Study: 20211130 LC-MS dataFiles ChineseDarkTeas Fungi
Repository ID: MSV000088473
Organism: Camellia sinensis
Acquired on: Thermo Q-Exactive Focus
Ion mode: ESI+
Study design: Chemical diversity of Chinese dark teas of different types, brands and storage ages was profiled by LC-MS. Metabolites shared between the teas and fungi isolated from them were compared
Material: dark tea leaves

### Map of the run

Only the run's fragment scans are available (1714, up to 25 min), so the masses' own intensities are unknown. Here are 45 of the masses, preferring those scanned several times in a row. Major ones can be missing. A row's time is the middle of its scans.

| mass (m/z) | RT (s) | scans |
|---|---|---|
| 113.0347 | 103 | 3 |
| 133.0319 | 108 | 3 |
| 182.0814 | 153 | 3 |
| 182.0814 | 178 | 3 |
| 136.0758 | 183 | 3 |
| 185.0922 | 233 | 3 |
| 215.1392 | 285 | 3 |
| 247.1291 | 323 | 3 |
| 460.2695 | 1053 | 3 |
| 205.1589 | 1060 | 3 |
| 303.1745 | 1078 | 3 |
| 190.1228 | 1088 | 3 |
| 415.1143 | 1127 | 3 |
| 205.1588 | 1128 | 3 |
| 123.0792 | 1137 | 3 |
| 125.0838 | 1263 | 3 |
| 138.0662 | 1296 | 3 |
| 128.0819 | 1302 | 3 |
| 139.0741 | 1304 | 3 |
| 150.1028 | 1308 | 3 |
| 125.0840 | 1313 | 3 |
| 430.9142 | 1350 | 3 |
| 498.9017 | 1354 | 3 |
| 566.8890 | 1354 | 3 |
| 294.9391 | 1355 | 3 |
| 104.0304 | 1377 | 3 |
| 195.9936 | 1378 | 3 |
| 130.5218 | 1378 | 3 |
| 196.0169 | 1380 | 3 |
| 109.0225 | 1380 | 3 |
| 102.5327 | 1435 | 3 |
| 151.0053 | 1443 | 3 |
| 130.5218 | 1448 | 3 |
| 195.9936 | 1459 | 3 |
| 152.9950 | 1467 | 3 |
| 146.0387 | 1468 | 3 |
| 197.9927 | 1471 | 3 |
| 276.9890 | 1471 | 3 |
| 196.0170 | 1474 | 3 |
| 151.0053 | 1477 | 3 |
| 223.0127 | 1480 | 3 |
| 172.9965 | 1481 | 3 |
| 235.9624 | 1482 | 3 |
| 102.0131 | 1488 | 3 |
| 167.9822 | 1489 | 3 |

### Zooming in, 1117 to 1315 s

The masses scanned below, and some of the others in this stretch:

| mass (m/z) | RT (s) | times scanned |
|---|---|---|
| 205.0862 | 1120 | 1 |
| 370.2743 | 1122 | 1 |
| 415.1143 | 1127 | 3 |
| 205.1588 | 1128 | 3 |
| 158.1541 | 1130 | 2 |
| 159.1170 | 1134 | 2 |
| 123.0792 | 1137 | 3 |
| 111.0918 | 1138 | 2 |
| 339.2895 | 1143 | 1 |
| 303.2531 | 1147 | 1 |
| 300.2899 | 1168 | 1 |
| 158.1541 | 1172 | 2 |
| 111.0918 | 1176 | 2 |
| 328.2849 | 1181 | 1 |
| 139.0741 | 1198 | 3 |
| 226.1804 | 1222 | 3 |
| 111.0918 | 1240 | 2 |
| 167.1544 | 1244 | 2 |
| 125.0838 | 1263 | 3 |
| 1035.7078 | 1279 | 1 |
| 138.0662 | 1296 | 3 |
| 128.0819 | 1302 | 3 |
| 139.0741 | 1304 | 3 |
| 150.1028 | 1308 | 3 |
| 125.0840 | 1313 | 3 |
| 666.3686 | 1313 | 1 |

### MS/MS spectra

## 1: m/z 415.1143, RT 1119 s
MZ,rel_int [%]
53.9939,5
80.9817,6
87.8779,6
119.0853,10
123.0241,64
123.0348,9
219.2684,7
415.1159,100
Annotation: C26H17F2O3+; most likely C26H16F2O3 as [M+H]+. No structure assigned. (p = 0.78). Class: Benzene and substituted derivatives. This scan alone may not settle the call.
Ranked candidates for C26H16F2O3 [M+H]+:
O=C(c1ccc(F)cc1)c1ccc(Oc2ccc(C(=O)c3ccc(F)cc3)cc2)cc1: 0.33
O=C(c1ccc(Oc2ccc(C(=O)c3ccccc3F)cc2)cc1)c1ccccc1F: 0.05
O=C(c1ccc(Oc2ccc(C(=O)c3cccc(F)c3)cc2)cc1)c1cccc(F)c1: 0.05
something else: 0.57

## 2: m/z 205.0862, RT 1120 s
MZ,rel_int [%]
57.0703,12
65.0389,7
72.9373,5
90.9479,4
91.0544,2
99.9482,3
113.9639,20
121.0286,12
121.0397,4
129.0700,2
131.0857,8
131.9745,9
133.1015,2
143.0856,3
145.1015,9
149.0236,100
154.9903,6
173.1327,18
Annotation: The ion is C12H13O3+. (p = 0.99).
Peak formulas, by exact mass:
m/z 149.0236 C8H5O3+
m/z 131.0857 C10H11+
m/z 121.0286 C7H5O2+
m/z 65.0389 C5H5+
m/z 57.0703 C4H9+

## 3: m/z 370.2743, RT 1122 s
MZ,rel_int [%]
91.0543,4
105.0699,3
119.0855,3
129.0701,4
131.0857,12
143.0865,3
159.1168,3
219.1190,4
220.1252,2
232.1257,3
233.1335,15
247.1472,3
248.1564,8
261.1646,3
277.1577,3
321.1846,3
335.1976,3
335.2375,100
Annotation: The ion is C24H36NO2+. (p = 0.92).
Peak formulas, by exact mass:
m/z 335.2375 C24H31O+
m/z 131.0857 C10H11+

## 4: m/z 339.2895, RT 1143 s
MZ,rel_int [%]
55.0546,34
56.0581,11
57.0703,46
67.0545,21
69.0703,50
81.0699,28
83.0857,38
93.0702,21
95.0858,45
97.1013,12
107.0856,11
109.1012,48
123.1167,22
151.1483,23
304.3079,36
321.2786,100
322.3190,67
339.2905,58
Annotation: The ion is C21H39O3+. (p = 1.00).
Peak formulas, by exact mass:
m/z 339.2905 C21H39O3+ (precursor)
m/z 321.2786 C21H37O2+
m/z 151.1483 C11H19+
m/z 123.1167 C9H15+
m/z 109.1012 C8H13+
m/z 107.0856 C8H11+
m/z 97.1013 C7H13+
m/z 95.0858 C7H11+
m/z 93.0702 C7H9+
m/z 83.0857 C6H11+
m/z 81.0699 C6H9+
m/z 69.0703 C5H9+
m/z 67.0545 C5H7+
m/z 57.0703 C4H9+
m/z 55.0546 C4H7+

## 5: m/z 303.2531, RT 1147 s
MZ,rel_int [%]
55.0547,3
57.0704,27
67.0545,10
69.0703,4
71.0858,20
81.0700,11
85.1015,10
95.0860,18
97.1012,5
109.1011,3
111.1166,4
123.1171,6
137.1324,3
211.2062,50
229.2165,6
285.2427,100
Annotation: MG 14:0, C17H34O4, [M+H]+ (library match).
Peak formulas, by exact mass:
m/z 285.2427 C17H33O3+
m/z 229.2165 C14H29O2+
m/z 211.2062 C14H27O+
m/z 137.1324 C10H17+
m/z 123.1171 C9H15+
m/z 111.1166 C8H15+
m/z 109.1011 C8H13+
m/z 97.1012 C7H13+
m/z 95.0860 C7H11+
m/z 85.1015 C6H13+
m/z 81.0700 C6H9+
m/z 71.0858 C5H11+
m/z 69.0703 C5H9+
m/z 67.0545 C5H7+
m/z 57.0704 C4H9+
m/z 55.0547 C4H7+

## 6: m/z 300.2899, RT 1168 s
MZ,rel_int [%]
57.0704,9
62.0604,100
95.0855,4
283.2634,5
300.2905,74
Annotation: Likely Palmitoylethanolamide, CCCCCCCCCCCCCCCC(=O)NCCO or a close isomer (C18H37NO2, [M+H]+). (p = 0.87). Class: Organonitrogen compounds.
Peak formulas, by exact mass:
m/z 300.2905 C18H38NO2+ (precursor)
m/z 283.2634 C18H35O2+
m/z 95.0855 C7H11+
m/z 62.0604 C2H8NO+
m/z 57.0704 C4H9+

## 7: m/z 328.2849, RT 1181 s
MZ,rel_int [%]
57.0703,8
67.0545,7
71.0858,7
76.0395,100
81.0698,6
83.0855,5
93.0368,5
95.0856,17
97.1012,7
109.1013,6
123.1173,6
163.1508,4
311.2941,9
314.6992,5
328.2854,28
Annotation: C19H38NO3+; most likely C19H37NO3 as [M+H]+. No structure assigned. (p = 0.97). Class: Carboxylic acids and derivatives.
Ranked candidates for C19H37NO3 [M+H]+:
Margaroylglycine, CCCCCCCCCCCCCCCCC(=O)NCC(=O)O: 0.21
something else: 0.79
Peak formulas, by exact mass:
m/z 328.2854 C19H38NO3+ (precursor)
m/z 123.1173 C9H15+
m/z 109.1013 C8H13+
m/z 97.1012 C7H13+
m/z 95.0856 C7H11+
m/z 83.0855 C6H11+
m/z 81.0698 C6H9+
m/z 76.0395 C2H6NO2+
m/z 71.0858 C5H11+
m/z 67.0545 C5H7+
m/z 57.0703 C4H9+

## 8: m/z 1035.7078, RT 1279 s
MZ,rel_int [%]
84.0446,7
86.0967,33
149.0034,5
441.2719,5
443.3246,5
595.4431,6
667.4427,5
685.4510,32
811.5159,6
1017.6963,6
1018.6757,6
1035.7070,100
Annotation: [M+H]+ of C53H94N8O12; a weak lead is Lichenysin G15, CCC(C)C1NC(=O)C(CC(C)C)NC(=O)C(CC(=O)O)NC(=O)C(C(C)C)NC(=O)C(CC(C)C)NC(=O)C(CC(C)C)NC(=O)C(CCC(N)=O)NC(=O)CC(CCCCCCCCCC(C)C)OC1=O or something close to it. (p = 0.51).
Ranked candidates for C53H94N8O12 [M+H]+:
Lichenysin G15, CCC(C)C1NC(=O)C(CC(C)C)NC(=O)C(CC(=O)O)NC(=O)C(C(C)C)NC(=O)C(CC(C)C)NC(=O)C(CC(C)C)NC(=O)C(CCC(N)=O)NC(=O)CC(CCCCCCCCCC(C)C)OC1=O: 0.39
Bacilohydrin A, CCC(C)CCCCCCCCC1CC(=O)NC(CCC(N)=O)C(=O)NC(CC(C)C)C(=O)NC(CC(C)C)C(=O)NC(C(C)C)C(=O)NC(CC(=O)O)C(=O)NC(CC(C)C)C(=O)NC(C(C)CC)C(=O)O1: 0.19
Halobacillin, CCCCCCCCCCCCC1CC(=O)NC(CCC(N)=O)C(=O)NC(CC(C)C)C(=O)NC(CC(C)C)C(=O)NC(C(C)C)C(=O)NC(CC(=O)O)C(=O)NC(CC(C)C)C(=O)NC(C(C)CC)C(=O)O1: 0.19
something else: 0.23
Peak formulas, by exact mass:
m/z 1035.7070 C53H95N8O12+ (precursor)
m/z 1017.6963 C53H93N8O11+
m/z 685.4510 C33H61N6O9+
m/z 86.0967 C5H12N+
m/z 84.0446 C4H6NO+

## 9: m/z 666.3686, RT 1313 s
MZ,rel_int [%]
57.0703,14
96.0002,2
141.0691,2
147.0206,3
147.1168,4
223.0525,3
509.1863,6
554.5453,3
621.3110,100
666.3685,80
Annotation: Neutral losses: C2H7N to 621.3110. Candidate ion formulas, none certain: C35H58NO7P2+, score 0.51. The first would be C35H57NO7P2 as [M+H]+. Assuming C35H58NO7P2+: fragment formulas: 621.3110 C33H51O7P2+, 509.1863 C25H35O7P2+, 147.1168 C11H15+, 57.0703 C4H9+. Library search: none.

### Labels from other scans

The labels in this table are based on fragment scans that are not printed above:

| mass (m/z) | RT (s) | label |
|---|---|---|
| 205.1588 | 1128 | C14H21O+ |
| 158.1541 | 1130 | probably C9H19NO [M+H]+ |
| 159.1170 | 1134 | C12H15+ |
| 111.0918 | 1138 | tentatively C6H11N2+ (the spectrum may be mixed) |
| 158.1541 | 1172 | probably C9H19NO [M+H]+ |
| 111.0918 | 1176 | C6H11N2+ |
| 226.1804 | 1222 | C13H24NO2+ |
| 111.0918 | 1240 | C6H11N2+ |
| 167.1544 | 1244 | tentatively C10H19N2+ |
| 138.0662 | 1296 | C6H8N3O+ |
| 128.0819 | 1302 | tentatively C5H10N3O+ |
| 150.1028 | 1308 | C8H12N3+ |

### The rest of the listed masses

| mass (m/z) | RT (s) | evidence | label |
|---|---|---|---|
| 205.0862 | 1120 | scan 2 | C12H13O3+ |
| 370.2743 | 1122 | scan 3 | C24H36NO2+ |
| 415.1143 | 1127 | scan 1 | probably C26H16F2O3 [M+H]+ |
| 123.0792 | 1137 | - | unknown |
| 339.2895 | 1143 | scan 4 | C21H39O3+ |
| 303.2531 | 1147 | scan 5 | putatively MG 14:0, C17H34O4 [M+H]+ |
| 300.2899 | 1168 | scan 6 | likely Palmitoylethanolamide or an isomer, C18H37NO2 [M+H]+ |
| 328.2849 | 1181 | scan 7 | probably C19H37NO3 [M+H]+ |
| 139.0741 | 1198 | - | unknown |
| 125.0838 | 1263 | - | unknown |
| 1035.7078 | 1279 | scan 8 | tentatively Lichenysin G15 or an isomer, C53H94N8O12 [M+H]+ |
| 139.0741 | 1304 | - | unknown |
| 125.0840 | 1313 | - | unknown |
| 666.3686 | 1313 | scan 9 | unknown |